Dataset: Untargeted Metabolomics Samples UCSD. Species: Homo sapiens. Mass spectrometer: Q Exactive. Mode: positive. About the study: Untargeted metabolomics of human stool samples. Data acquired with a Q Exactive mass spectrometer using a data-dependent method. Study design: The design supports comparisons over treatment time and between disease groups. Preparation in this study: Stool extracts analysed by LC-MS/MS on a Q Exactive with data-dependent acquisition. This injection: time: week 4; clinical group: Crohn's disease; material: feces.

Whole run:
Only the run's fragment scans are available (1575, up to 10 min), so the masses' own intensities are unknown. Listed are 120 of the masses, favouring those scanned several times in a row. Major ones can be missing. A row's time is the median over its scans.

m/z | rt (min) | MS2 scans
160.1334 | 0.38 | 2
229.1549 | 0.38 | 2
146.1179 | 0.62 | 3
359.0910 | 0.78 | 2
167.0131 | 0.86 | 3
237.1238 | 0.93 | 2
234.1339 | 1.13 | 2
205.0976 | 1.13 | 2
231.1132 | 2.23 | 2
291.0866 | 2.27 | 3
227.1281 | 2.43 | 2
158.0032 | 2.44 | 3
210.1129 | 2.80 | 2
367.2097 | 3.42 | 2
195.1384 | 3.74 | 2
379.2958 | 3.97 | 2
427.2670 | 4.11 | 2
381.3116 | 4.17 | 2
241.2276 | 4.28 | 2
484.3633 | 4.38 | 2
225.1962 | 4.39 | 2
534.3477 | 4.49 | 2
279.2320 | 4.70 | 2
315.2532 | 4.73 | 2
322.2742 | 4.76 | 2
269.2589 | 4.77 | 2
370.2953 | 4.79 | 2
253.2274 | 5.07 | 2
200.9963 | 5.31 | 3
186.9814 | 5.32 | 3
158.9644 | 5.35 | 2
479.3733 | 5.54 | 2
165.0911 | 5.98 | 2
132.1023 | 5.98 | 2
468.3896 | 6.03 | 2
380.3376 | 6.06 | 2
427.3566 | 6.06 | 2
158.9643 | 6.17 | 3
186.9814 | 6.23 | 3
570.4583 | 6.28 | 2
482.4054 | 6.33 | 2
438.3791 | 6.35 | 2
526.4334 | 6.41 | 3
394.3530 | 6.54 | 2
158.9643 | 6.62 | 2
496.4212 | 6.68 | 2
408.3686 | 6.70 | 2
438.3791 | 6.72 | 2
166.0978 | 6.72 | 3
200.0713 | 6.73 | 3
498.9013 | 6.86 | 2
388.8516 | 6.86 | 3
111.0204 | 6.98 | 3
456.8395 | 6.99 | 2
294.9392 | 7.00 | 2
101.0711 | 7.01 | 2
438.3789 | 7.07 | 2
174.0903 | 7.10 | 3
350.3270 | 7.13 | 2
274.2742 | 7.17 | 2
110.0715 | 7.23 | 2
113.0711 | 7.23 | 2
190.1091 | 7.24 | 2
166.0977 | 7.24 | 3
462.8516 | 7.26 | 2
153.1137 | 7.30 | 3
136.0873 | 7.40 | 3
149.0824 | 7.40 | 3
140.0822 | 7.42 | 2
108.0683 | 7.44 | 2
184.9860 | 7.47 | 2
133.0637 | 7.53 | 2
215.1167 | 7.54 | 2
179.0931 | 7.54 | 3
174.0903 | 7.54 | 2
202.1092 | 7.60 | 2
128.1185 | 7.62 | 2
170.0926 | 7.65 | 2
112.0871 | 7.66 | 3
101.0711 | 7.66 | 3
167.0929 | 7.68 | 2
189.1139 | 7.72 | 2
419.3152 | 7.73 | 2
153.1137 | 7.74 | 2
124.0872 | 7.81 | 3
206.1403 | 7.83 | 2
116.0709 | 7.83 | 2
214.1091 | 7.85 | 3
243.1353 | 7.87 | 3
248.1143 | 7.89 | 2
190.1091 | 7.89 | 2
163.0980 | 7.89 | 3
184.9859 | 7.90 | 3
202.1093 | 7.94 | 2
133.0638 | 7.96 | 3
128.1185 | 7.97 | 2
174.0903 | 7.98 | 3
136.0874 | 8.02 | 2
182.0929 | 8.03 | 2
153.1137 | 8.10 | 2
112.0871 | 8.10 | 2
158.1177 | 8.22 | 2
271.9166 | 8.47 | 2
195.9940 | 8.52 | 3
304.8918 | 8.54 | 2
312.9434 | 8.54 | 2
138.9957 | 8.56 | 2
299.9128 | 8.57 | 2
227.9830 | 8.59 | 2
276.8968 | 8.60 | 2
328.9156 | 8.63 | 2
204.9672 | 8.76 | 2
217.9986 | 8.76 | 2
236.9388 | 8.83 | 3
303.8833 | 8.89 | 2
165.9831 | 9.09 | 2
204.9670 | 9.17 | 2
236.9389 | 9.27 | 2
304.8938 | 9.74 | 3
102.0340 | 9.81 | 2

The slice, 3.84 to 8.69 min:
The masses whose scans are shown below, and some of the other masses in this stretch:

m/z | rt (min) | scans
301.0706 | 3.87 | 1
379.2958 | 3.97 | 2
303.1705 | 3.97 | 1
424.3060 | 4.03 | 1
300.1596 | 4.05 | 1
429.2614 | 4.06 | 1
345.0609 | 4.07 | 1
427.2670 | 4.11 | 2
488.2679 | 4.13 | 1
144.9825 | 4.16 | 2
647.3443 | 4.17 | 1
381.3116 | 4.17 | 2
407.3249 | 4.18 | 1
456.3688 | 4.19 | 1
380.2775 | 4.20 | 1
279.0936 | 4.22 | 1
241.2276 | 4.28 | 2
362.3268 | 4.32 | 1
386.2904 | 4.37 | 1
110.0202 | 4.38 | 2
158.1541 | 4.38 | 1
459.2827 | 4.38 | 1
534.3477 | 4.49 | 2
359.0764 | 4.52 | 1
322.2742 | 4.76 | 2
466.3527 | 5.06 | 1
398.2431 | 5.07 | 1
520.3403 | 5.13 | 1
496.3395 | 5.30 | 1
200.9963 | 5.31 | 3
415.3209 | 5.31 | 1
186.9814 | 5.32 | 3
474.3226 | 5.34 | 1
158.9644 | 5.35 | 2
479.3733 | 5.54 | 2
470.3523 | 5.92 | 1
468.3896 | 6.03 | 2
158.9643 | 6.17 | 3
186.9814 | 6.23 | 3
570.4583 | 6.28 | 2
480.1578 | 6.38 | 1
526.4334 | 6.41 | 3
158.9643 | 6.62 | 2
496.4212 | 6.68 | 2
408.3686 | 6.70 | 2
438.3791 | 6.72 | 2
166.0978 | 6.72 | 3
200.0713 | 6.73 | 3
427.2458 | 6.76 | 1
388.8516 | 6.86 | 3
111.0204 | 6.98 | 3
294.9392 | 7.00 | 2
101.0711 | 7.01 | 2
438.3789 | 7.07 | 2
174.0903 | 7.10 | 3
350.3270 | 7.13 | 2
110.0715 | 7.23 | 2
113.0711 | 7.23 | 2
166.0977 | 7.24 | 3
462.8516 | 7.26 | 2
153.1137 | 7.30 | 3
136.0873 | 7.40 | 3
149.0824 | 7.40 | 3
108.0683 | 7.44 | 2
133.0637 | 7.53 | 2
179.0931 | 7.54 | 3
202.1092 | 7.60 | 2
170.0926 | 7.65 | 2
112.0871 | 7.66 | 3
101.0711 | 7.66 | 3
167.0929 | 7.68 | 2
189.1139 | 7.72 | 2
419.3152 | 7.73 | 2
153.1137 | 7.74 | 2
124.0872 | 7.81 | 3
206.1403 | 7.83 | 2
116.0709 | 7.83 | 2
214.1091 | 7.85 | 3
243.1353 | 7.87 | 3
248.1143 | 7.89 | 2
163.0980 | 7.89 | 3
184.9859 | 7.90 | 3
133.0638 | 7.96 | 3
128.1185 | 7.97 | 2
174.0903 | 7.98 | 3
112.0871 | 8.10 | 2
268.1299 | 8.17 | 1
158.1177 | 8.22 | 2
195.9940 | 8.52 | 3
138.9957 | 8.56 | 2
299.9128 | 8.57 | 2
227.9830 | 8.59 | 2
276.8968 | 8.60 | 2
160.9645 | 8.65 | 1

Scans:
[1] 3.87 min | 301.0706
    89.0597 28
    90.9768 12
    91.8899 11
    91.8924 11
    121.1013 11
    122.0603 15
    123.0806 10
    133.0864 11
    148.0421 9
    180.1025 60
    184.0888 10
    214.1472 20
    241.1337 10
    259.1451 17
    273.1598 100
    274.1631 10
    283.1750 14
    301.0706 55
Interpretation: Fragments with one fitting formula: 133.0864 C6H13O3+, 122.0603 C7H8NO+, 89.0597 C4H9O2+. No formula scored well. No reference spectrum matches.

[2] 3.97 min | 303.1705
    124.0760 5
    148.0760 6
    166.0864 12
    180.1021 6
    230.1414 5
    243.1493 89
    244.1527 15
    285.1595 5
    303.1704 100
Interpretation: Tentatively CCC1=C(C)C(=O)NC1=Cc1[nH]c(C)c(CCC(=O)O)c1C or a related isomer (C17H22N2O3, [M+H]+). Likely class: Tetrapyrroles and derivatives.
Assigned peaks: 303.1704 precursor; 285.1595 C17H21N2O2+ (loss of H2O); 243.1493 C15H19N2O+ (loss of C2H4O2); 180.1021 C10H14NO2+ (loss of C7H9NO); 166.0864 C9H12NO2+ (loss of C8H11NO); 148.0760 C9H10NO+ (loss of C8H13NO2); 124.0760 C7H10NO+ (loss of C10H13NO2)
Possible structures for C17H22N2O3 [M+H]+ (probability): CCC1=C(C)C(=O)NC1=Cc1[nH]c(C)c(CCC(=O)O)c1C: 0.29; CCC1=C(CC)C(=Cc2[nH]cc(CCC(=O)O)c2C)NC1=O: 0.05; CCC1=C(C)C(=O)NC1=Cc1cc(C)c(CCCC(=O)O)[nH]1: 0.04; not listed: 0.62

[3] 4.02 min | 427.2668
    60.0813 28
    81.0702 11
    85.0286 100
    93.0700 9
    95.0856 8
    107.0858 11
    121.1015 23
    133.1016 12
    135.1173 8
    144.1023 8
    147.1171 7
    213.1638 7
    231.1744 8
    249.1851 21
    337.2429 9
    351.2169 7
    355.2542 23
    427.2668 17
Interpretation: Fragments with one fitting formula: 147.1171 C11H15+, 144.1023 C7H14NO2+, 135.1173 C10H15+, 133.1016 C10H13+, 121.1015 C9H13+, 107.0858 C8H11+, 95.0856 C7H11+, 93.0700 C7H9+, 85.0286 C4H5O2+, 81.0702 C6H9+, 60.0813 C3H10N+. No formula scored well. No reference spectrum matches.

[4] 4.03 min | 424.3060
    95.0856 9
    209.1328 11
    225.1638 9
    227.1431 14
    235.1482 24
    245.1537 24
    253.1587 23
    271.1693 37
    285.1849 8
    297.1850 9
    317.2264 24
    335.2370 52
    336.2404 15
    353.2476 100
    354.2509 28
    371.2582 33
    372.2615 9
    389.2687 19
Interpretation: [M+NH4]+ of C24H38O5; best candidate, uncertain: 7-Ketodeoxycholic acid, CC(CCC(=O)O)C1CCC2C3C(=O)CC4CC(O)CCC4(C)C3CC(O)C12C. Likely class: Steroids and steroid derivatives.
Assigned peaks: 389.2687 C24H37O4+ (loss of H2O + NH3); 371.2582 C24H35O3+ (loss of 2 H2O + NH3); 353.2476 C24H33O2+; 335.2370 C24H31O+; 227.1431 C16H19O+; 225.1638 C17H21+; 209.1328 C16H17+; 95.0856 C7H11+
Possible structures for C24H38O5 [M+NH4]+ (probability): 7-Ketodeoxycholic acid, CC(CCC(=O)O)C1CCC2C3C(=O)CC4CC(O)CCC4(C)C3CC(O)C12C: 0.67; not listed: 0.33

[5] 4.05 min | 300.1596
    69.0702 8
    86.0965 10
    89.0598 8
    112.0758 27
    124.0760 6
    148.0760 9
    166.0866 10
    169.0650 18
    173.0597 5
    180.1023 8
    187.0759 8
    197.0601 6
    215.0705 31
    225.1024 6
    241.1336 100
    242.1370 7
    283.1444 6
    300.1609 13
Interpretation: Ion formula probably C18H22NO3+. Some main peaks are unassigned, so the spectrum may be mixed.

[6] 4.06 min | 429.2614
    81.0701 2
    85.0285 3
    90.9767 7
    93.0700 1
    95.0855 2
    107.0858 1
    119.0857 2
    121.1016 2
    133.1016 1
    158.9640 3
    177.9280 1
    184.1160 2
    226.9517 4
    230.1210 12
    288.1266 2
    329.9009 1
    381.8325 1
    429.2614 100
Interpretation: Elutes with scan 4, and the two masses fit one molecule, C24H38O5, as [M+NH4]+ there and [M+Na]+ here. That would make the ion C24H38NaO5+.

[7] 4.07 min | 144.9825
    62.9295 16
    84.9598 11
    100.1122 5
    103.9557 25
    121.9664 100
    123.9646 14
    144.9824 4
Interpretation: Likely inorganic or metal-containing ion.

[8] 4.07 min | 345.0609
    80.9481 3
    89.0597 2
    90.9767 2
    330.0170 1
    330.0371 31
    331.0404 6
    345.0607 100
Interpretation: Ion formula probably C17H13O8+. A better scan would help confirm this.
Assigned peaks: 345.0607 precursor; 330.0371 C16H10O8+•
Possible structures for C17H12O8 [M+H]+ (probability): COc1cc2c(=O)oc3c(OC)c(O)cc4c(=O)oc(c1OC)c2c34: 0.14; not listed: 0.86

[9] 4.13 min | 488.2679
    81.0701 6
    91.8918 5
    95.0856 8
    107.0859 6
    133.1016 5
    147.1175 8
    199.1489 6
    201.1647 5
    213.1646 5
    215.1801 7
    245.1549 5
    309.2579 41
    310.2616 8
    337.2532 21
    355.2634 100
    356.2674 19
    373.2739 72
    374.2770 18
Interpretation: C24H42NO7S+; most likely C24H38O7S as [M+NH4]+. No structure assigned.

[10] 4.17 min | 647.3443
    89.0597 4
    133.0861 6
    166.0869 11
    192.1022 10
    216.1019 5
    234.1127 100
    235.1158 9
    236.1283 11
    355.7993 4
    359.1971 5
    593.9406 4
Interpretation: Fragments with one fitting formula: 166.0869 C9H12NO2+, 133.0861 C6H13O3+. No formula scored well. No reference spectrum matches.

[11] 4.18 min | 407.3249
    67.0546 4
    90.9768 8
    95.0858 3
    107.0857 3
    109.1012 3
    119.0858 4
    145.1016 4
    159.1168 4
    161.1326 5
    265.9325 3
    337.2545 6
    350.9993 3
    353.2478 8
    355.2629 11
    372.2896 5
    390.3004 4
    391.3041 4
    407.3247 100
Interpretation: Ion formula probably C22H44N2NaO3+. This ion alone may not settle the call.

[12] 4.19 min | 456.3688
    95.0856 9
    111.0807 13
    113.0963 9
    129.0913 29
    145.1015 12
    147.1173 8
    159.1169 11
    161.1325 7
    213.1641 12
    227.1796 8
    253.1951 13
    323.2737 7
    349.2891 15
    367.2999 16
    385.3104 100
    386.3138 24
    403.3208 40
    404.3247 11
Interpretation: Tentatively CC(O)C(O)CCC(C)C1CCC2C3C(O)CC4CC(O)CCC4(C)C3CC(O)C12C or a related isomer (C26H46O5, [M+NH4]+). Likely class: Steroids and steroid derivatives.
Assigned peaks: 403.3208 C26H43O3+ (loss of 2 H2O + NH3); 385.3104 C26H41O2+; 367.2999 C26H39O+; 323.2737 C24H35+; 227.1796 C17H23+; 213.1641 C16H21+; 161.1325 C12H17+; 159.1169 C12H15+; 147.1173 C11H15+; 145.1015 C11H13+; 129.0913 C7H13O2+; 113.0963 C7H13O+; 111.0807 C7H11O+; 95.0856 C7H11+
Possible structures for C26H46O5 [M+NH4]+ (probability): CC(O)C(O)CCC(C)C1CCC2C3C(O)CC4CC(O)CCC4(C)C3CC(O)C12C: 0.22; CC(CCC(O)CCO)C1CCC2C3C(O)CC4CC(O)CCC4(C)C3CC(O)C12C: 0.13; not listed: 0.65

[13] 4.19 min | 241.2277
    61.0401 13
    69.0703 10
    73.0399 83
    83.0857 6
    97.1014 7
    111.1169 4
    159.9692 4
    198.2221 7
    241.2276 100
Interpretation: C14H29N2O+; most likely C14H28N2O as [M+H]+. No structure assigned.
Assigned peaks: 241.2276 precursor; 198.2221 C13H28N+ (loss of HNCO); 111.1169 C8H15+ (loss of C6H14N2O); 97.1014 C7H13+ (loss of C7H16N2O); 83.0857 C6H11+ (loss of C8H18N2O); 73.0399 C2H5N2O+ (loss of C12H24); 69.0703 C5H9+ (loss of C9H20N2O)
Possible structures for C14H28N2O [M+H]+ (probability): 4-undecylimidazolidin-2-one, CCCCCCCCCCCC1CNC(=O)N1: 0.08; 5,5-dipentyl-1,3-diazinan-2-one, CCCCCC1(CCCCC)CNC(=O)NC1: 0.07; 4,5,6-tri(propan-2-yl)-1,3-diazepan-2-one, CC(C)C1CNC(=O)NC(C(C)C)C1C(C)C: 0.04; CCCCCC1(CCCCC)CCNC(=O)N1 (in silico): 0.03; not listed: 0.78

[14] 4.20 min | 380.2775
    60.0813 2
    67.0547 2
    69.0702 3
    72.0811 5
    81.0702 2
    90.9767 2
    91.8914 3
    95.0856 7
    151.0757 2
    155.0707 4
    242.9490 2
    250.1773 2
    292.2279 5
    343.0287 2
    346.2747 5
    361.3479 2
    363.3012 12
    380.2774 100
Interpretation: Ion formula C20H39NNaO4+; adduct and structure open. Likely class: Organonitrogen compounds. This ion alone may not settle the call.
Assigned peaks: 380.2774 precursor; 292.2279 C18H30NO2+; 250.1773 C13H25NNaO2+ (loss of C7H14O2); 155.0707 C8H11O3+; 151.0757 C9H11O2+; 95.0856 C7H11+; 81.0702 C6H9+; 72.0811 C4H10N+; 69.0702 C5H9+; 67.0547 C5H7+; 60.0813 C3H10N+

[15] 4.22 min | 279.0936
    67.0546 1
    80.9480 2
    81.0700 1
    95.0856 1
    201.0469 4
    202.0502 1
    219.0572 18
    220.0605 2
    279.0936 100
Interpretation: Ion formula probably C18H16OP+.

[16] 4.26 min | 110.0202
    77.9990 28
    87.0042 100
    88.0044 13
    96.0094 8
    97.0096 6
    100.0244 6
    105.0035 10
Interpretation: Likely inorganic or metal-containing ion.

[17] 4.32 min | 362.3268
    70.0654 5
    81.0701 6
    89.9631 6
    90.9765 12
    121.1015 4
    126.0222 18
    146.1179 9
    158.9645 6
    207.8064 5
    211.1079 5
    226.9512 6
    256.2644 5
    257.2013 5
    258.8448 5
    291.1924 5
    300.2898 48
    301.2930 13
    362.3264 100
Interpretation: Ion formula probably C20H44NO4+.

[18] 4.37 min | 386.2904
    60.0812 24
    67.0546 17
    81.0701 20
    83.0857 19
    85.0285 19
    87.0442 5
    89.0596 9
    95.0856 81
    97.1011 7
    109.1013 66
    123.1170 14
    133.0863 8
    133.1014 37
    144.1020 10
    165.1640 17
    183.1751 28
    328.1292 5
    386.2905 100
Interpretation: C21H40NO5+; most likely C21H39NO5 as [M+H]+. No structure assigned.
Assigned peaks: 386.2905 precursor; 183.1751 C12H23O+; 165.1640 C12H21+; 144.1020 C7H14NO2+; 133.1014 C10H13+; 123.1170 C9H15+; 109.1013 C8H13+; 97.1011 C7H13+; 95.0856 C7H11+; 87.0442 C4H7O2+; 85.0285 C4H5O2+; 83.0857 C6H11+; 81.0701 C6H9+; 67.0546 C5H7+; 60.0812 C3H10N+

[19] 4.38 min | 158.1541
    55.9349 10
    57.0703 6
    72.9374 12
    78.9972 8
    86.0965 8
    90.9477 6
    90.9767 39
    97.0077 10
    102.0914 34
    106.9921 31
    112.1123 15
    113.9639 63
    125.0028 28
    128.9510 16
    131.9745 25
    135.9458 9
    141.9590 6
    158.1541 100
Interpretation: Ion formula C9H20NO+; adduct and structure open. Some main peaks are unassigned, so the spectrum may be mixed.

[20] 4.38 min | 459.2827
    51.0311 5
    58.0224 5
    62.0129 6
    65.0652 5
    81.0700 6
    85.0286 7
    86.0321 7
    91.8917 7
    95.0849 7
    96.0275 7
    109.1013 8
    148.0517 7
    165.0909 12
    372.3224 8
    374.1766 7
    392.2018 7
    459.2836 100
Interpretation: Ion formula probably C24H40N2NaO5+. This ion alone may not settle the call.

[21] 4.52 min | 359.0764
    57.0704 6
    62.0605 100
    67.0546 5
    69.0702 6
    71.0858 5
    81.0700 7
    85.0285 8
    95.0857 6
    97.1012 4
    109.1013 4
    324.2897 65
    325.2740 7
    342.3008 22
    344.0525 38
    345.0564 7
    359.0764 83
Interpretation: Ion formula probably C18H15O8+. The call may need more than this one scan. Some main peaks are unassigned, so the spectrum may be mixed.

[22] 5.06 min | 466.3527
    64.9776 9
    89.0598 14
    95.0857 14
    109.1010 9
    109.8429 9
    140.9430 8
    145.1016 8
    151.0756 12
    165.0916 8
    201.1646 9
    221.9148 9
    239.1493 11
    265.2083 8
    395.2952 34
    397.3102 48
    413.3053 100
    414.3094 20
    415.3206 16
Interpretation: C27H48NO5+; most likely C27H44O5 as [M+NH4]+. No structure assigned. Likely class: Steroids and steroid derivatives.
Assigned peaks: 413.3053 C27H41O3+ (loss of 2 H2O + NH3); 395.2952 C27H39O2+; 201.1646 C15H21+; 165.0916 C10H13O2+; 151.0756 C9H11O2+; 145.1016 C11H13+; 109.1010 C8H13+; 95.0857 C7H11+

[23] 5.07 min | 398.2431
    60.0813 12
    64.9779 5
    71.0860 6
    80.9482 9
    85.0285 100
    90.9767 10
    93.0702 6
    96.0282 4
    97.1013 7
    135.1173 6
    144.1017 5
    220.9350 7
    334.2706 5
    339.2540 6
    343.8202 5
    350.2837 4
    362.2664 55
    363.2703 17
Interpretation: Neutral losses: HCl to 362.2664. Fragments with one fitting formula: 135.1173 C10H15+, 97.1013 C7H13+, 93.0702 C7H9+, 85.0285 C4H5O2+, 71.0860 C5H11+, 60.0813 C3H10N+. No formula scored well. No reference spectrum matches.

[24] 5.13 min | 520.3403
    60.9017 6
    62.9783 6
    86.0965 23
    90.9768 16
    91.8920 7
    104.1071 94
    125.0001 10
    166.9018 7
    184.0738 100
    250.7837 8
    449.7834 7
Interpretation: lysophosphatidylcholine; LPC 18:2; C26H50NO7P; [M+H]+.
Assigned peaks: 184.0738 C5H15NO4P+; 125.0001 C2H6O4P+; 104.1071 C5H14NO+; 86.0965 C5H12N+

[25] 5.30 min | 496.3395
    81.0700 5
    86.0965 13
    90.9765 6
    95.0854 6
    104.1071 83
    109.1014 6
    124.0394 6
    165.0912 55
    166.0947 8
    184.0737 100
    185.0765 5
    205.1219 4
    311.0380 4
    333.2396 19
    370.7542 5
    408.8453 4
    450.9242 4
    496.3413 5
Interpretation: Level 3: LPC 16:0 | C24H50NO7P | [M+H]+. Branching and the place of the chain on the backbone are not determined.
Assigned peaks: 496.3413 precursor; 205.1219 C13H17O2+; 184.0737 C5H15NO4P+; 165.0912 C10H13O2+; 124.0394 C6H6NO2+; 109.1014 C8H13+; 104.1071 C5H14NO+; 95.0854 C7H11+; 86.0965 C5H12N+; 81.0700 C6H9+

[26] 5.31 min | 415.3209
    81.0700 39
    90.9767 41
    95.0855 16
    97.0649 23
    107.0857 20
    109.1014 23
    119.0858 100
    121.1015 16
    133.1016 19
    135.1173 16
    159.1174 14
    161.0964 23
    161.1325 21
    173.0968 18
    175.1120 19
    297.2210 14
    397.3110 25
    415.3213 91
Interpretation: Ion formula C27H43O3+; adduct and structure open.
Assigned peaks: 415.3213 precursor; 397.3110 C27H41O2+ (loss of H2O); 297.2210 C21H29O+ (loss of C6H14O2); 175.1120 C12H15O+; 173.0968 C12H13O+; 161.1325 C12H17+; 161.0964 C11H13O+; 159.1174 C12H15+; 135.1173 C10H15+; 133.1016 C10H13+; 121.1015 C9H13+; 119.0858 C9H11+; 109.1014 C8H13+; 107.0857 C8H11+; 97.0649 C6H9O+; 95.0855 C7H11+; 81.0700 C6H9+
Possible structures for C27H42O3 [M+H]+ (probability): CC(CCC(O)C(C)(C)O)C1CCC2C3C=CC4=CC(=O)CCC4(C)C3CCC12C: 0.07; CC(CCCC(C)C1CCC2C3C=CC4=CC(=O)CCC4(C)C3CCC12C)C(O)O: 0.03; not listed: 0.90

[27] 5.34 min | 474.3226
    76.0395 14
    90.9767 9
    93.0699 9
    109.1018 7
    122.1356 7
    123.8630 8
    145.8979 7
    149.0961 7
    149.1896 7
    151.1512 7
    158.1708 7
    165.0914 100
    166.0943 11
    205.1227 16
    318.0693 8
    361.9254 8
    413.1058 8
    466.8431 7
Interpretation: Ion formula probably C28H44NO5+.
Assigned peaks: 205.1227 C13H17O2+; 165.0914 C10H13O2+; 149.0961 C10H13O+; 109.1018 C8H13+; 93.0699 C7H9+; 76.0395 C2H6NO2+

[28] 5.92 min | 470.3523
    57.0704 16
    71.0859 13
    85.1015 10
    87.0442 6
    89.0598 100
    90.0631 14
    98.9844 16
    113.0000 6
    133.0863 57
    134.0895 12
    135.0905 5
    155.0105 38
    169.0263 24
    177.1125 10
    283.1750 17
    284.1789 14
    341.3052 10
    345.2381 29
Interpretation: Fragments with one fitting formula: 133.0863 C6H13O3+, 89.0598 C4H9O2+, 87.0442 C4H7O2+, 85.1015 C6H13+, 71.0859 C5H11+, 57.0704 C4H9+. No formula scored well. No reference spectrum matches.

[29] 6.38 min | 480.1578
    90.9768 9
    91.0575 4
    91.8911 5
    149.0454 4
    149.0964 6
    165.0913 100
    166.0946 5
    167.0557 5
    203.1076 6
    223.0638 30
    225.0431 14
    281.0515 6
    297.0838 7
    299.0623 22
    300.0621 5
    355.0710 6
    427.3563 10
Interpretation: Likely metal adduct ion.

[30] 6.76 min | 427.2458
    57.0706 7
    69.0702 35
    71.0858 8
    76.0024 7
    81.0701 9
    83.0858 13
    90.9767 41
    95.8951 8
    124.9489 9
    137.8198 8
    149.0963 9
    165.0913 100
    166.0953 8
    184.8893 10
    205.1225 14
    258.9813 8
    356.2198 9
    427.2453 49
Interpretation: Fragments with one fitting formula: 149.0963 C10H13O+, 83.0858 C6H11+, 81.0701 C6H9+, 71.0858 C5H11+, 69.0702 C5H9+, 57.0706 C4H9+. No formula scored well. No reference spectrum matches.

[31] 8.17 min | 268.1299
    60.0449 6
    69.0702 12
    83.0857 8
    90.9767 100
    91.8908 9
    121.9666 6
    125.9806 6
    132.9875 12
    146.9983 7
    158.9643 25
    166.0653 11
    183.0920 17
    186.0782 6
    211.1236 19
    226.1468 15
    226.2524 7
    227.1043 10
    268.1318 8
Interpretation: Fragments with one fitting formula: 83.0857 C6H11+, 69.0702 C5H9+, 60.0449 C2H6NO+. No formula scored well. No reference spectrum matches.

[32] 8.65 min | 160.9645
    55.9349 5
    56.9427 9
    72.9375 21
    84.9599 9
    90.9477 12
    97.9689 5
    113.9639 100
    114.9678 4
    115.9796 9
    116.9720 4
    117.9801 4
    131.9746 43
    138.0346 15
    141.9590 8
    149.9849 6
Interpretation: Likely inorganic or metal-containing ion.

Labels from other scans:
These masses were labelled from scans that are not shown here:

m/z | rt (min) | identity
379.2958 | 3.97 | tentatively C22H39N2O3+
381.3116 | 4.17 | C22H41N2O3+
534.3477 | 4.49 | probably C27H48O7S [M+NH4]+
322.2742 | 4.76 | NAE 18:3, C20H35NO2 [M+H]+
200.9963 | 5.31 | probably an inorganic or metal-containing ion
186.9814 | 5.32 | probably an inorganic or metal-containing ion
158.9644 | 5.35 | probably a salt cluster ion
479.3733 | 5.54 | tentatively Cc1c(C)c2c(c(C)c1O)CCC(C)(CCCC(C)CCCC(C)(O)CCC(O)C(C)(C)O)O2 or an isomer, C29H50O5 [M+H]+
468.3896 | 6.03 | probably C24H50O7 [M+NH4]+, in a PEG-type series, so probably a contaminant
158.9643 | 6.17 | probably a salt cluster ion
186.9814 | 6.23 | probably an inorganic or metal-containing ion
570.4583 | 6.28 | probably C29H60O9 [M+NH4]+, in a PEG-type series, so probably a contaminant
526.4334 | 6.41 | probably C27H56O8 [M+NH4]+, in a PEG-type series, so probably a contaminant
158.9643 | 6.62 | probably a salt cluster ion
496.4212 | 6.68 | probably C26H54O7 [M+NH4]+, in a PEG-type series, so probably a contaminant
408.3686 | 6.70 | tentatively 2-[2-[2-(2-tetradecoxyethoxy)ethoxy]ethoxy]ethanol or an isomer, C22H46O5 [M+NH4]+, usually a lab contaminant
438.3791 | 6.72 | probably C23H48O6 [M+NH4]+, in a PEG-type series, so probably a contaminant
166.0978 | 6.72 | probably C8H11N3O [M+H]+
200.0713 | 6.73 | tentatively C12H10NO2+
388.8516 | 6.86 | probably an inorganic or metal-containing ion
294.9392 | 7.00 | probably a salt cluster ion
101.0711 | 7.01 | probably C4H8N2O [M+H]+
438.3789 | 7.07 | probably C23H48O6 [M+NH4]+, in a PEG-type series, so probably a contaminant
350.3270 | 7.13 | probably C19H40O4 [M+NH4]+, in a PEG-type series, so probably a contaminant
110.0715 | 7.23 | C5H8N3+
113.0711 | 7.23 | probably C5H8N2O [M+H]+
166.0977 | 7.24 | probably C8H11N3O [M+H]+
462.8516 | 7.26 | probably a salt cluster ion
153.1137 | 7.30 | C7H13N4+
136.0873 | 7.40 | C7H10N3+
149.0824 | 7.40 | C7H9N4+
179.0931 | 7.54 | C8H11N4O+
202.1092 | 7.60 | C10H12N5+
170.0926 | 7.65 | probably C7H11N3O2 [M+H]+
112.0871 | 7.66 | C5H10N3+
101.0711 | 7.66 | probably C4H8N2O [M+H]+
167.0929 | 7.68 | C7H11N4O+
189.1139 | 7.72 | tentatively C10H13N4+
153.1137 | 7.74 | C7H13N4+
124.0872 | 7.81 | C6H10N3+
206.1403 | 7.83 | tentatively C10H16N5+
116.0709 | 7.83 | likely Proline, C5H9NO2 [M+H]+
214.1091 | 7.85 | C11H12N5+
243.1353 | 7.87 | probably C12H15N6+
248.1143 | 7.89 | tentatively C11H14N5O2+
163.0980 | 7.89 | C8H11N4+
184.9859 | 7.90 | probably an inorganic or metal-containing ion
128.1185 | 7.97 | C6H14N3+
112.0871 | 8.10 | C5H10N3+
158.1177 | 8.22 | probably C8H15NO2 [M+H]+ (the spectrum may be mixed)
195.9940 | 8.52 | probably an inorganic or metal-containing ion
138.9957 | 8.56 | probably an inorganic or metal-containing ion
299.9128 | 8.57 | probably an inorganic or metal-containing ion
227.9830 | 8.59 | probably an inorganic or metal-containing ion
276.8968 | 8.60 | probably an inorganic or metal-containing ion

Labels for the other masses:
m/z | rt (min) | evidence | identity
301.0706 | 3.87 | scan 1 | unlabelled
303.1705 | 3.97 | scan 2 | tentatively CCC1=C(C)C(=O)NC1=Cc1[nH]c(C)c(CCC(=O)O)c1C or an isomer, C17H22N2O3 [M+H]+
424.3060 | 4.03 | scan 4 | tentatively 7-Ketodeoxycholic acid, C24H38O5 [M+NH4]+
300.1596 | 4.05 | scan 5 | tentatively C18H22NO3+ (the spectrum may be mixed)
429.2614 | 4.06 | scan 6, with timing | probably [M+Na]+ of the molecule that gives 424.3060 (tentatively 7-Ketodeoxycholic acid)
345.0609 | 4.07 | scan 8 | tentatively C17H13O8+
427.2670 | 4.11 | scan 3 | unlabelled
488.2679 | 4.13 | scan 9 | probably C24H38O7S [M+NH4]+
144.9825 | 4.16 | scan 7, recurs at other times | probably an inorganic or metal-containing ion (perhaps background, or a peak's tail)
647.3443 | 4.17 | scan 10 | unlabelled
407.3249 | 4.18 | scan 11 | tentatively C22H44N2NaO3+
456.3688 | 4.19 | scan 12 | tentatively CC(O)C(O)CCC(C)C1CCC2C3C(O)CC4CC(O)CCC4(C)C3CC(O)C12C or an isomer, C26H46O5 [M+NH4]+
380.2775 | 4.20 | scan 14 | probably C20H39NNaO4+
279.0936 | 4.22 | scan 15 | tentatively C18H16OP+
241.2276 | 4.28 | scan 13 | probably C14H28N2O [M+H]+
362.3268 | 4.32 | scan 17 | tentatively C20H44NO4+
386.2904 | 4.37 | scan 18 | probably C21H39NO5 [M+H]+
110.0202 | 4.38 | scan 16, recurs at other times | probably an inorganic or metal-containing ion (perhaps background, or a peak's tail)
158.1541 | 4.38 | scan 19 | probably C9H20NO+ (the spectrum may be mixed)
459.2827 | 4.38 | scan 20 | tentatively C24H40N2NaO5+
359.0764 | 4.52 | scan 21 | tentatively C18H15O8+ (the spectrum may be mixed)
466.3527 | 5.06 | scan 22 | probably C27H44O5 [M+NH4]+
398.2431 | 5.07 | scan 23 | unlabelled
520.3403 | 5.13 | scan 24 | LPC 18:2, C26H50NO7P [M+H]+
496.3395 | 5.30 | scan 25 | LPC 16:0, C24H50NO7P [M+H]+
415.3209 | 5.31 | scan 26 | C27H43O3+
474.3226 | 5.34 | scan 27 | tentatively C28H44NO5+
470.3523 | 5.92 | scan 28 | unlabelled
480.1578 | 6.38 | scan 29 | probably a metal adduct ion
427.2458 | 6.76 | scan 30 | unlabelled
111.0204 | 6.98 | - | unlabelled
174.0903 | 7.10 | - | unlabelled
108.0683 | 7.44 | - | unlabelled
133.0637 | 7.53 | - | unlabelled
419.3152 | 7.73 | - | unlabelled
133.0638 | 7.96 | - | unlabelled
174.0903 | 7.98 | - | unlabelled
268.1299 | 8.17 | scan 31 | unlabelled
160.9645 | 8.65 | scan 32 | probably an inorganic or metal-containing ion

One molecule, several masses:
- At 4.03 min, 2 masses probably come from one molecule, tentatively 7-Ketodeoxycholic acid (C24H38O5): 424.3060 [M+NH4]+ and 429.2614 [M+Na]+.